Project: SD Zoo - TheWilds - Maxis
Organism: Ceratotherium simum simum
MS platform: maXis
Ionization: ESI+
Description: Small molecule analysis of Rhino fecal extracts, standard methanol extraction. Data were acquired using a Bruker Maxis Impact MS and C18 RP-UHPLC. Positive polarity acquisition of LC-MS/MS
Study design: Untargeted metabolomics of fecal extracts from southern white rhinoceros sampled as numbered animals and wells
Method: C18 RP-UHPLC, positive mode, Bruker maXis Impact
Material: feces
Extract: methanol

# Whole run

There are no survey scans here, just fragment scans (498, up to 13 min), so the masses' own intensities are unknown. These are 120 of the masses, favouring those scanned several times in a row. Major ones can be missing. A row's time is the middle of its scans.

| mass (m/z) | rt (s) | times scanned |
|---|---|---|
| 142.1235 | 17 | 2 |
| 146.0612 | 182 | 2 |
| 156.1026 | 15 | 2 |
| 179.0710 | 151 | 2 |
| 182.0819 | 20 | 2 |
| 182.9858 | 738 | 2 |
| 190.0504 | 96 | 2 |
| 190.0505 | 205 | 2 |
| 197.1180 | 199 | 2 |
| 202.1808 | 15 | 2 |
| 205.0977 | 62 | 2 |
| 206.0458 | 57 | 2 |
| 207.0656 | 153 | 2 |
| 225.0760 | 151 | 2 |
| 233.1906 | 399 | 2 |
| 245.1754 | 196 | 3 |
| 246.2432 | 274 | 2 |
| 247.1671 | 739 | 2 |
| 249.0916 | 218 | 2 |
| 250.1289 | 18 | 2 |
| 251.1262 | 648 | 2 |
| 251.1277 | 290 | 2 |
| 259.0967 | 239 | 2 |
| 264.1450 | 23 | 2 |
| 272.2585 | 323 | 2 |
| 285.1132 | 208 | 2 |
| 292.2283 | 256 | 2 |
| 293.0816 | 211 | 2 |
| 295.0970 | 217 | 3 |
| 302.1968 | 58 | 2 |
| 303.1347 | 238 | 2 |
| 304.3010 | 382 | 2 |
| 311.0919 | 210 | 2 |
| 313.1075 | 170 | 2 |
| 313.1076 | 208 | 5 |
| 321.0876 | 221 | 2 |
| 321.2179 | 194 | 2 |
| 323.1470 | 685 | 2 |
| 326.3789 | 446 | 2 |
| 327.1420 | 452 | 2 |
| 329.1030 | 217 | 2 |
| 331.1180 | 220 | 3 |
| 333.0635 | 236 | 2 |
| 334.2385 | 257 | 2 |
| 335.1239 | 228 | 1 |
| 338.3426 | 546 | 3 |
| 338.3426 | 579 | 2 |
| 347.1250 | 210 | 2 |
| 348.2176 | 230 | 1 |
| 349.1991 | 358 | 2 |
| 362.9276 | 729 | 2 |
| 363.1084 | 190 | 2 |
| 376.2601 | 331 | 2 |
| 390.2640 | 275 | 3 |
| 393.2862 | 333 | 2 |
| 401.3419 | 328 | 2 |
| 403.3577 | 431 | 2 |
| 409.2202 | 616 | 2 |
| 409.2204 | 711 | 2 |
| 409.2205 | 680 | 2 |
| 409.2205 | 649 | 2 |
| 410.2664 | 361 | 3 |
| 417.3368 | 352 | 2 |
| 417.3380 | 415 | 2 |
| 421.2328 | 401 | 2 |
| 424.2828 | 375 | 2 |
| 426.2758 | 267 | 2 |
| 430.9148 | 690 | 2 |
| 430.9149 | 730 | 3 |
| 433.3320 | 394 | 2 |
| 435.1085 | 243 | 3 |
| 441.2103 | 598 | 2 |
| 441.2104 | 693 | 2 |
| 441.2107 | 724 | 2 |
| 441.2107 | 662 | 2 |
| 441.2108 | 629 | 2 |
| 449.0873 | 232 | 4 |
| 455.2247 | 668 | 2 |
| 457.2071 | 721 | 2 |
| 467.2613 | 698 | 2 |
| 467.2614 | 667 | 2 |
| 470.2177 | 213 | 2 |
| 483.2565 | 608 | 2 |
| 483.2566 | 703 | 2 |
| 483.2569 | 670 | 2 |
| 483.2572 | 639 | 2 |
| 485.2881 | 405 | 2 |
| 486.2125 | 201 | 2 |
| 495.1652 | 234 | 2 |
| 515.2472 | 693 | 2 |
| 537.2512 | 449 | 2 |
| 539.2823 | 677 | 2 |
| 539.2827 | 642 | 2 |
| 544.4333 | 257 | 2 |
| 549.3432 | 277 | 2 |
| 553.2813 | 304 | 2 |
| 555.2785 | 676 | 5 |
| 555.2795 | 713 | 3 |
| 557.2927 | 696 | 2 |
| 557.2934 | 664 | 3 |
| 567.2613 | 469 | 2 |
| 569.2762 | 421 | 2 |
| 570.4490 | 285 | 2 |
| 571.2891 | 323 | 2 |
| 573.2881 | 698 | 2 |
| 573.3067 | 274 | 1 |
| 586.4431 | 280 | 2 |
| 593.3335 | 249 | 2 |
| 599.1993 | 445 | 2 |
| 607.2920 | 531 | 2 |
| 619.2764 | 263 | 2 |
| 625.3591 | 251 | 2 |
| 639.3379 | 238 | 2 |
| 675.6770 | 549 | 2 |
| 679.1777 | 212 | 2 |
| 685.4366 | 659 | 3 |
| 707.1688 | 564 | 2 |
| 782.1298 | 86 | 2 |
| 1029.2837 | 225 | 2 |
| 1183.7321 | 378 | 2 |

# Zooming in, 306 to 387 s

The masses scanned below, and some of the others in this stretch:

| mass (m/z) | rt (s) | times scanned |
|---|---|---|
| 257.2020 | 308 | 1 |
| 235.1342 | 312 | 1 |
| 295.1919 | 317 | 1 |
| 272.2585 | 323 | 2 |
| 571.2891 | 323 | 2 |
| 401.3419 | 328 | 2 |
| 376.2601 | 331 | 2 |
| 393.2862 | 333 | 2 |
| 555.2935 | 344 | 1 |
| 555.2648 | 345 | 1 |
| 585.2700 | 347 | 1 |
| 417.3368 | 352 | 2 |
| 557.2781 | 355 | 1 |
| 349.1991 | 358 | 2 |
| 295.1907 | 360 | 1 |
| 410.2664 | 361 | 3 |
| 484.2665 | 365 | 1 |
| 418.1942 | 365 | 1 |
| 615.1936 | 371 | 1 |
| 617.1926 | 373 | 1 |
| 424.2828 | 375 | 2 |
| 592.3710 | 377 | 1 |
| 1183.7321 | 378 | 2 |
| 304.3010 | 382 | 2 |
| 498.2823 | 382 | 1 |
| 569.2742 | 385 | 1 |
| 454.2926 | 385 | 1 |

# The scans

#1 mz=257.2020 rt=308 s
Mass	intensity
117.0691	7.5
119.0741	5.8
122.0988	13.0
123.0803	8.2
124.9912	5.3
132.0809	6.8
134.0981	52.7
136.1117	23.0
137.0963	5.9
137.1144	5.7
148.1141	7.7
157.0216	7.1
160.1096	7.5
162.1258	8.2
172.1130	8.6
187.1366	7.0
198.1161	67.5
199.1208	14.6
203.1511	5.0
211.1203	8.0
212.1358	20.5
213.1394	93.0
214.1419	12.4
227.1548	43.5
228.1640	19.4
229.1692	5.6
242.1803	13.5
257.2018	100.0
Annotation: [M+H]+ of C17H24N2; a weak lead is CCC1=C(C)C(=Cc2[nH]c(C)c(CC)c2C)N=C1C or something close to it. Estimated probability 0.52.
Peak formulas, by exact mass: 132.0809 C9H10N+ | 134.0981 C9H12N+ | 172.1130 C12H14N+ (loss of C5H11N) | 213.1394 C14H17N2+ (loss of C3H8) | 227.1548 C15H19N2+ (loss of C2H6) | 228.1640 C15H20N2+• | 242.1803 C16H22N2+• | 257.2018 C17H25N2+ precursor
Structure candidates for C17H24N2 [M+H]+, most likely first: CCC1=C(C)C(=Cc2[nH]c(C)c(CC)c2C)N=C1C, p=0.31 | CCC1=C(C)C(C)=NC1=Cc1[nH]c(C)c(CC)c1C, p=0.14 | CCC1=C(CC)C(=Cc2[nH]cc(CC)c2CC)N=C1, p=0.06 | CCC1=C(C)C(C)=NC1=Cc1[nH]c(C)c(C)c1CC, p=0.04 | something else, p=0.45

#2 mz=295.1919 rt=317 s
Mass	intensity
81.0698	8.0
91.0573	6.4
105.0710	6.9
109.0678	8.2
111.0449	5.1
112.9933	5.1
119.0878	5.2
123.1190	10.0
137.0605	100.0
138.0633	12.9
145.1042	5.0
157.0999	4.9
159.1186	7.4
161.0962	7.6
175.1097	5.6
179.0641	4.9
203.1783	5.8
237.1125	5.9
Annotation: Likely formula C17H26O4 ([M+H]+, ion C17H27O4+). This scan alone may not settle the call. Estimated probability 0.72.
Peak formulas, by exact mass: 81.0698 C6H9+ | 105.0710 C8H9+ | 111.0449 C6H7O2+ | 137.0605 C8H9O2+ | 159.1186 C12H15+ | 161.0962 C11H13O+ | 237.1125 C13H17O4+ (loss of C4H10)

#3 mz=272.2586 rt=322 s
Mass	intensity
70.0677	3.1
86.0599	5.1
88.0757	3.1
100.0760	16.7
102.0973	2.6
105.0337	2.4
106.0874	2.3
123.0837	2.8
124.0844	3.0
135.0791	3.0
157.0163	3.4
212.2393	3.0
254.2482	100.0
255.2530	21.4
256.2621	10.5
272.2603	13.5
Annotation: Likely formula C16H33NO2 ([M+H]+, ion C16H34NO2+). Estimated probability 0.79.
Peak formulas, by exact mass: 86.0599 C4H8NO+ | 100.0760 C5H10NO+ | 254.2482 C16H32NO+ (loss of H2O) | 272.2603 C16H34NO2+ precursor
Structure candidates for C16H33NO2 [M+H]+, most likely first: CCCCCCCCCCCCN1CCOC(O)C1 (in silico), p=0.11 | something else, p=0.89

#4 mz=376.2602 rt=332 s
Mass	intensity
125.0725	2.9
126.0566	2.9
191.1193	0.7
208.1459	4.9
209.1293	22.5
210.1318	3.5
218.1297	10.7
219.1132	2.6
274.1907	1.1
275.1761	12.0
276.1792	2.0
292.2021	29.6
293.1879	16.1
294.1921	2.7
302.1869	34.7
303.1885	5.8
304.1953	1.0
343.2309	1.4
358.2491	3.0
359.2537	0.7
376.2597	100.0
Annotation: [M+H]+ of C21H33N3O3, probably CC(C)(C)C(=O)Nc1cc(NC(=O)C(C)(C)C)cc(NC(=O)C(C)(C)C)c1. Estimated probability 0.71. Class: Benzene and substituted derivatives.
Peak formulas, by exact mass: 125.0725 C6H9N2O+ | 126.0566 C6H8NO2+ | 208.1459 C11H18N3O+ | 209.1293 C11H17N2O2+ | 218.1297 C12H16N3O+ | 219.1132 C12H15N2O2+ | 275.1761 C16H23N2O2+ (piece *c1cc(NC(=O)C(C)(C)C)cc(NC(=O)C(C)(C)C)c1) | 292.2021 C16H26N3O2+ (piece *Nc1cc(NC(=O)C(C)(C)C)cc(NC(=O)C(C)(C)C)c1) | 293.1879 C16H25N2O3+ (loss of C5H9N) | 302.1869 C17H24N3O2+ (loss of C4H10O) | 358.2491 C21H32N3O2+ (loss of H2O) | 376.2597 C21H34N3O3+ precursor
Structure candidates for C21H33N3O3 [M+H]+, most likely first: CC(C)(C)C(=O)Nc1cc(NC(=O)C(C)(C)C)cc(NC(=O)C(C)(C)C)c1, p=0.71 | something else, p=0.29

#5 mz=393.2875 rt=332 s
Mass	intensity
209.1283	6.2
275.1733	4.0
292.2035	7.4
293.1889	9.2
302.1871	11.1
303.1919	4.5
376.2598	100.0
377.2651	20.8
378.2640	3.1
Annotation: Comes out with scan 4, and together they fit one molecule, C21H33N3O3, as [M+H]+ there and [M+NH4]+ here. [M+NH4]+ of C21H33N3O3; best candidate, uncertain: CC(C)(C)C(=O)Nc1cc(NC(=O)C(C)(C)C)cc(NC(=O)C(C)(C)C)c1. Estimated probability 0.67.
Peak formulas, by exact mass: 209.1283 C11H17N2O2+ | 292.2035 C16H26N3O2+ | 293.1889 C16H25N2O3+ | 376.2598 C21H34N3O3+ (loss of NH3)
Structure candidates for C21H33N3O3 [M+NH4]+, most likely first: CC(C)(C)C(=O)Nc1cc(NC(=O)C(C)(C)C)cc(NC(=O)C(C)(C)C)c1, p=0.67 | N-[3,5-bis(2-methylbutanoylamino)phenyl]-2-methylbutanamide, CCC(C)C(=O)Nc1cc(NC(=O)C(C)CC)cc(NC(=O)C(C)CC)c1, p=0.05 | something else, p=0.28

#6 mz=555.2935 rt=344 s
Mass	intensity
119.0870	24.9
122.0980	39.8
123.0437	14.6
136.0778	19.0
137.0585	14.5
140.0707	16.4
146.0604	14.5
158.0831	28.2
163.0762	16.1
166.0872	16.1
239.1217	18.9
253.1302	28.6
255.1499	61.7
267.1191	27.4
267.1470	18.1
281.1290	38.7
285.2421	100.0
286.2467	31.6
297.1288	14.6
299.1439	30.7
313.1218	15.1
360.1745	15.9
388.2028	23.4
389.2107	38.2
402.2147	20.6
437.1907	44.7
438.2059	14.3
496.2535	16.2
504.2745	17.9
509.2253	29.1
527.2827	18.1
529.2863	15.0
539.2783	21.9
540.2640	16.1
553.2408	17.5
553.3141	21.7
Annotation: Ion formula probably C33H39N4O4+. This scan alone may not settle the call. Estimated probability 0.69.
Peak formulas, by exact mass: 119.0870 C9H11+ | 122.0980 C8H12N+ | 137.0585 C6H7N3O+• | 140.0707 C7H10NO2+ | 146.0604 C9H8NO+ | 158.0831 C7H12NO3+ | 163.0762 C10H11O2+ | 166.0872 C9H12NO2+ | 253.1302 C11H17N4O3+ | 255.1499 C16H19N2O+ | 267.1191 C21H15+ | 267.1470 C12H19N4O3+ | 281.1290 C17H17N2O2+ | 297.1288 C22H17O+ | 299.1439 C22H19O+ | 313.1218 C17H17N2O4+ | 388.2028 C24H26N3O2+ | 389.2107 C24H27N3O2+• | 438.2059 C27H26N4O2+• | 496.2535 C32H34NO4+ (loss of CH5N3) | 504.2745 C29H36N4O4+• | 527.2827 C32H37N3O4+• | 529.2863 C31H37N4O4+ (loss of C2H2) | 539.2783 C33H37N3O4+•

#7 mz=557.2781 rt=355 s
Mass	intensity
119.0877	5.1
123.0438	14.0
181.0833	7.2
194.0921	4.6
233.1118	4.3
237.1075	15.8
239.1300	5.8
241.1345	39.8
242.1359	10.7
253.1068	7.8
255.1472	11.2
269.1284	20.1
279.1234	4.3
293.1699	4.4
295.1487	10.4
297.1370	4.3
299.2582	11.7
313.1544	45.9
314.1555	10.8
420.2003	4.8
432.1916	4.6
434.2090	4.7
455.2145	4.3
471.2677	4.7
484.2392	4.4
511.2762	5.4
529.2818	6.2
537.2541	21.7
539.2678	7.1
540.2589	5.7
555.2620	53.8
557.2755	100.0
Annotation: Ion formula probably C32H37N4O5+. This scan alone may not settle the call. Estimated probability 0.70.
Peak formulas, by exact mass: 181.0833 C5H13N2O5+ | 241.1345 C15H17N2O+ | 253.1068 C11H15N3O4+• | 255.1472 C11H19N4O3+ | 269.1284 C16H17N2O2+ | 279.1234 C15H19O5+ | 295.1487 C23H19+ | 297.1370 C16H17N4O2+ | 420.2003 C29H26NO2+ | 432.1916 C25H26N3O4+ | 434.2090 C25H28N3O4+ | 471.2677 C30H35N2O3+ (loss of C2H2N2O2) | 511.2762 C31H35N4O3+ (loss of CH2O2) | 529.2818 C31H37N4O4+ (loss of CO) | 539.2678 C32H35N4O4+ (loss of H2O) | 557.2755 C32H37N4O5+ precursor

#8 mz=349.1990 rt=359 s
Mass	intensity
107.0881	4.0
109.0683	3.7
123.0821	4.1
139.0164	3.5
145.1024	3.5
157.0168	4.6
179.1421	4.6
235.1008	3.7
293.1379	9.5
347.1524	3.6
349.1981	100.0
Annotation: Ion formula probably C18H30NaO5+. The call may need more than this one scan. Estimated probability 0.61.
Peak formulas, by exact mass: 123.0821 C8H11O+ | 145.1024 C11H13+ | 179.1421 C10H20NaO+ | 293.1379 C14H22NaO5+ (loss of C4H8) | 349.1981 C18H30NaO5+ precursor

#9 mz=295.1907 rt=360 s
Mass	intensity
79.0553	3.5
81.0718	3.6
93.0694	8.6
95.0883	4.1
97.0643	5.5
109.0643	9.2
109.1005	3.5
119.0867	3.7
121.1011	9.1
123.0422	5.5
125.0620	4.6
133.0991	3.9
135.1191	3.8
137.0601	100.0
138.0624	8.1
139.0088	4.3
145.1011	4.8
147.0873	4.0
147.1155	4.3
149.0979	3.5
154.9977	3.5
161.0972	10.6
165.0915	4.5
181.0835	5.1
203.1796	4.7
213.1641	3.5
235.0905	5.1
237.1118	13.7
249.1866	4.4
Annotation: Likely formula C17H26O4 ([M+H]+, ion C17H27O4+). Estimated probability 0.82.
Peak formulas, by exact mass: 93.0694 C7H9+ | 97.0643 C6H9O+ | 121.1011 C9H13+ | 137.0601 C8H9O2+ | 145.1011 C11H13+ | 161.0972 C11H13O+ | 165.0915 C10H13O2+ | 203.1796 C15H23+ (loss of C2H4O4) | 249.1866 C16H25O2+ (loss of CH2O2)

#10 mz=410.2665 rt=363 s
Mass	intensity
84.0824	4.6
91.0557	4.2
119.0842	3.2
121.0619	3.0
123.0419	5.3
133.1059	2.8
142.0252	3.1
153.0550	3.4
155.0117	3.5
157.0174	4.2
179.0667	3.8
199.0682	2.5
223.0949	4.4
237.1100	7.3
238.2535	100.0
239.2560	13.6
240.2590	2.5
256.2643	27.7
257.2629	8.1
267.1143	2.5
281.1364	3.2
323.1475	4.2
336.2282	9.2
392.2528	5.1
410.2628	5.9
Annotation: Likely formula C19H40NO6P ([M+H]+, ion C19H41NO6P+). This scan alone may not settle the call. Estimated probability 0.75.
Peak formulas, by exact mass: 91.0557 C7H7+ | 238.2535 C16H32N+ | 256.2643 C16H34NO+

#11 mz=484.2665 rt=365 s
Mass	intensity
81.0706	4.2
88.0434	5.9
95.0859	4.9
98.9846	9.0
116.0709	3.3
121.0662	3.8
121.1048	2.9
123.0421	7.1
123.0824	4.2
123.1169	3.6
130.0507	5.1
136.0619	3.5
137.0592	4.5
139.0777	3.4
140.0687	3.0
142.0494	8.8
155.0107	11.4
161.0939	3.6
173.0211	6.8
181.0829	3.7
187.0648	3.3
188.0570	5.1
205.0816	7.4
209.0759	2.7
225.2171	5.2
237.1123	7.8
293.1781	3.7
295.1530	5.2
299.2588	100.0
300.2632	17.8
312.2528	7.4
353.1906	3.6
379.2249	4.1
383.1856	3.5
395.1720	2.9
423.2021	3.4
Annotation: Composition C21H43NO9P+; not identified further. Estimated probability 0.99.
Peak formulas, by exact mass: 81.0706 C6H9+ | 95.0859 C7H11+ | 98.9846 H4O4P+ | 130.0507 C5H8NO3+ | 155.0107 C3H8O5P+ | 173.0211 C3H10O6P+ | 188.0570 C7H10NO5+ | 237.1123 C13H17O4+ | 299.2588 C18H35O3+ | 379.2249 C18H36O6P+

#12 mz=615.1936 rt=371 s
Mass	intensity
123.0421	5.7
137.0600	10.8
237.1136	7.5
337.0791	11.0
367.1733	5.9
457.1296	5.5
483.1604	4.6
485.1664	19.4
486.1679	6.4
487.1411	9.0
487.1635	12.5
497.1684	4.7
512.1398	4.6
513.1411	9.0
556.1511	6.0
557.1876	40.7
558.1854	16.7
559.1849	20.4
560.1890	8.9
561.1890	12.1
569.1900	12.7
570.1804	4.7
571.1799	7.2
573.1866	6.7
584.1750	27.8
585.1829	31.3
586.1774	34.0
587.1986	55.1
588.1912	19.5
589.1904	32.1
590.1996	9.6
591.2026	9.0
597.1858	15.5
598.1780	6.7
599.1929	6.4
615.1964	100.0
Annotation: Best formula C30H24F2N8O5 as [M+H]+; not identified further.
Peak formulas, by exact mass: 512.1398 C27H19FN5O5+ | 557.1876 C28H23F2N8O3+ (loss of C2H2O2) | 558.1854 C29H24F2N6O4+• | 561.1890 C29H25F2N5O5+• | 569.1900 C29H23F2N8O3+ (loss of CH2O2) | 571.1799 C29H23F2N7O4+• | 573.1866 C28H23F2N8O4+ (loss of C2H2O) | 584.1750 C29H22F2N8O4+• | 585.1829 C29H23F2N8O4+ (loss of CH2O) | 587.1986 C29H25F2N8O4+ (loss of CO) | 589.1904 C29H25F2N7O5+• | 597.1858 C30H23F2N8O4+ (loss of H2O) | 615.1964 C30H25F2N8O5+ precursor

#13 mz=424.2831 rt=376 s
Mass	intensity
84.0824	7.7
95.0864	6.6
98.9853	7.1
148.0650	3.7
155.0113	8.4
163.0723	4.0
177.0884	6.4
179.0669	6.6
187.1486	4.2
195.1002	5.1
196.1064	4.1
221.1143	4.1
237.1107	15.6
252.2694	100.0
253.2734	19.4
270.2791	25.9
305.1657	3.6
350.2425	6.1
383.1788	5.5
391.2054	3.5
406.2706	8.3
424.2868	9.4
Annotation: Ion formula probably C20H43NO6P+. This scan alone may not settle the call. Estimated probability 0.79.
Peak formulas, by exact mass: 95.0864 C7H11+ | 98.9853 H4O4P+ | 155.0113 C3H8O5P+ | 187.1486 C14H19+ | 252.2694 C17H34N+ | 270.2791 C17H36NO+ | 424.2868 C20H43NO6P+ precursor

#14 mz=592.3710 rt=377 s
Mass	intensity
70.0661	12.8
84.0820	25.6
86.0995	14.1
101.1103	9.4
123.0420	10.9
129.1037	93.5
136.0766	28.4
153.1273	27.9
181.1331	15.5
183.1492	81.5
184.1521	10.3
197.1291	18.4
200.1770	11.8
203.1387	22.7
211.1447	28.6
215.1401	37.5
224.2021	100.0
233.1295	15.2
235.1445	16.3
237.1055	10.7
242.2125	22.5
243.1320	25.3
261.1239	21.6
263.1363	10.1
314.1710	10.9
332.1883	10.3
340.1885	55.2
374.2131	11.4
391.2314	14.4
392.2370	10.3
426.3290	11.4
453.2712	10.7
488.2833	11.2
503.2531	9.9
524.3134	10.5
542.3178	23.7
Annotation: Low-mass fragments fit 129.1037 C6H13N2O+, 84.0820 C5H10N+, 70.0661 C4H8N+.

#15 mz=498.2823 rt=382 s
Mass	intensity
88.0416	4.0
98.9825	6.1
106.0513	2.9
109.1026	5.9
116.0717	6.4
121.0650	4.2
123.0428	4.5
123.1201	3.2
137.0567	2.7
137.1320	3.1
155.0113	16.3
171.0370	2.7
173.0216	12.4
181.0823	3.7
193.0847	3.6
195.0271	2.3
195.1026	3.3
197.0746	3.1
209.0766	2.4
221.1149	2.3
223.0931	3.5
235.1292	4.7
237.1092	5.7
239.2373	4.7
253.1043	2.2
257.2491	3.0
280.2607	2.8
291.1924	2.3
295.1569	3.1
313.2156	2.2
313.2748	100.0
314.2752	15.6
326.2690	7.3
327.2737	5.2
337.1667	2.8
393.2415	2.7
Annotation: Composition C22H45NO9P+; not identified further. Estimated probability 1.00.
Peak formulas, by exact mass: 109.1026 C8H13+ | 116.0717 C5H10NO2+ | 121.0650 C8H9O+ | 155.0113 C3H8O5P+ | 173.0216 C3H10O6P+ | 239.2373 C16H31O+ | 313.2748 C19H37O3+ | 326.2690 C19H36NO3+

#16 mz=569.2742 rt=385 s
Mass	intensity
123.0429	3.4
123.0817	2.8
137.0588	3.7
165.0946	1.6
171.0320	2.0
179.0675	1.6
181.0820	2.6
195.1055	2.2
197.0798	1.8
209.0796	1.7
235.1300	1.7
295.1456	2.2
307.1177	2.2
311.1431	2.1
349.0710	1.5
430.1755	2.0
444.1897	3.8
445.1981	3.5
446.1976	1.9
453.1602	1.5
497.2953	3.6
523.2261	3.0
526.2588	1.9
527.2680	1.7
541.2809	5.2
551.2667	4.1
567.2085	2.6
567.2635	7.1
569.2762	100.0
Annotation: Ion formula probably C33H37N4O5+. This scan alone may not settle the call. Estimated probability 0.72.
Peak formulas, by exact mass: 123.0817 C8H11O+ | 137.0588 C6H7N3O+• | 179.0675 C5H11N2O5+ | 181.0820 C5H13N2O5+ | 195.1055 C14H13N+• | 197.0798 C8H11N3O3+• | 209.0796 C9H11N3O3+• | 235.1300 C9H19N2O5+ | 295.1456 C18H19N2O2+ | 307.1177 C14H17N3O5+• | 349.0710 C18H11N3O5+• | 446.1976 C27H28NO5+ | 453.1602 C26H21N4O4+ | 497.2953 C31H37N4O2+ (loss of C2O3) | 523.2261 C32H31N2O5+ (loss of CH6N2) | 527.2680 C31H35N4O4+ (loss of C2H2O) | 541.2809 C32H37N4O4+ (loss of CO) | 551.2667 C33H35N4O4+ (loss of H2O) | 569.2762 C33H37N4O5+ precursor
Structure candidates for C33H36N4O5 [M+H]+, most likely first: C=CC1C2=Cc3[nH]c(c(CCC(=O)O)c3C)C=c3[nH]c(c(C)c3CCC(=O)O)=Cc3[nH]c(c(=CO)c3C)=CC(=C1C)N2, p=0.13 | C=Cc1c2[nH]c(c1C)C=C1NC(Cc3[nH]c(c(CCC(=O)O)c3C)C=c3[nH]c(c(C)c3CCC(=O)O)=C2)C(C)=C1C=O, p=0.11 | C=Cc1c2[nH]c(c1C)C=c1[nH]c(c(CCC(=O)O)c1C)=Cc1[nH]c(c(C)c1CCC(=O)O)C=c1[nH]c(c(C)c1CO)=C2, p=0.03 | something else, p=0.73

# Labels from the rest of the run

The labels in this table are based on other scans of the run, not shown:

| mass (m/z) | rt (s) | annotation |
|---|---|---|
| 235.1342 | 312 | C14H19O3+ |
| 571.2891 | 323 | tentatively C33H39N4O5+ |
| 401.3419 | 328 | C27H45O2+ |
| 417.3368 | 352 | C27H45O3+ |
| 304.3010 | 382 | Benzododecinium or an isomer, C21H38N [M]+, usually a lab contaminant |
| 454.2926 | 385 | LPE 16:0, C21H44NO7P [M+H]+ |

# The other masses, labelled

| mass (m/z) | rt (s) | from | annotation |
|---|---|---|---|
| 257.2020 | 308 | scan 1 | tentatively CCC1=C(C)C(=Cc2[nH]c(C)c(CC)c2C)N=C1C or an isomer, C17H24N2 [M+H]+ |
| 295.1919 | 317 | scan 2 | probably C17H26O4 [M+H]+ |
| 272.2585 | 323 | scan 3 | probably C16H33NO2 [M+H]+ |
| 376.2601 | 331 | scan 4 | likely CC(C)(C)C(=O)Nc1cc(NC(=O)C(C)(C)C)cc(NC(=O)C(C)(C)C)c1, C21H33N3O3 [M+H]+, usually a lab contaminant |
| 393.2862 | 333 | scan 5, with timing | probably [M+NH4]+ of the molecule that gives 376.2601 (C21H33N3O3), usually a lab contaminant |
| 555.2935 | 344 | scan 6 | tentatively C33H39N4O4+ |
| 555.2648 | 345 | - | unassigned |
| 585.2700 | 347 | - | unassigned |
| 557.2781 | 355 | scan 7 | tentatively C32H37N4O5+ |
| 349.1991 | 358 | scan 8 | tentatively C18H30NaO5+ |
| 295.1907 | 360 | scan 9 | probably C17H26O4 [M+H]+ |
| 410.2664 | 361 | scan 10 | probably C19H40NO6P [M+H]+ |
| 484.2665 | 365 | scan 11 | C21H43NO9P+ |
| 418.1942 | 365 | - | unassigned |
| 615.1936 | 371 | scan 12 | probably C30H24F2N8O5 [M+H]+ |
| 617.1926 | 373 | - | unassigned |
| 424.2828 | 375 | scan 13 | tentatively C20H43NO6P+ |
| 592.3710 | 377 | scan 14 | unassigned |
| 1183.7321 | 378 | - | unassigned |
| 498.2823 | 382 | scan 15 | C22H45NO9P+ |
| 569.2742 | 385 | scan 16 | tentatively C33H37N4O5+ |

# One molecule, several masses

- At 331 s, 2 masses probably come from one molecule, likely CC(C)(C)C(=O)Nc1cc(NC(=O)C(C)(C)C)cc(NC(=O)C(C)(C)C)c1 (C21H33N3O3), usually a lab contaminant: 376.2601 [M+H]+ and 393.2862 [M+NH4]+.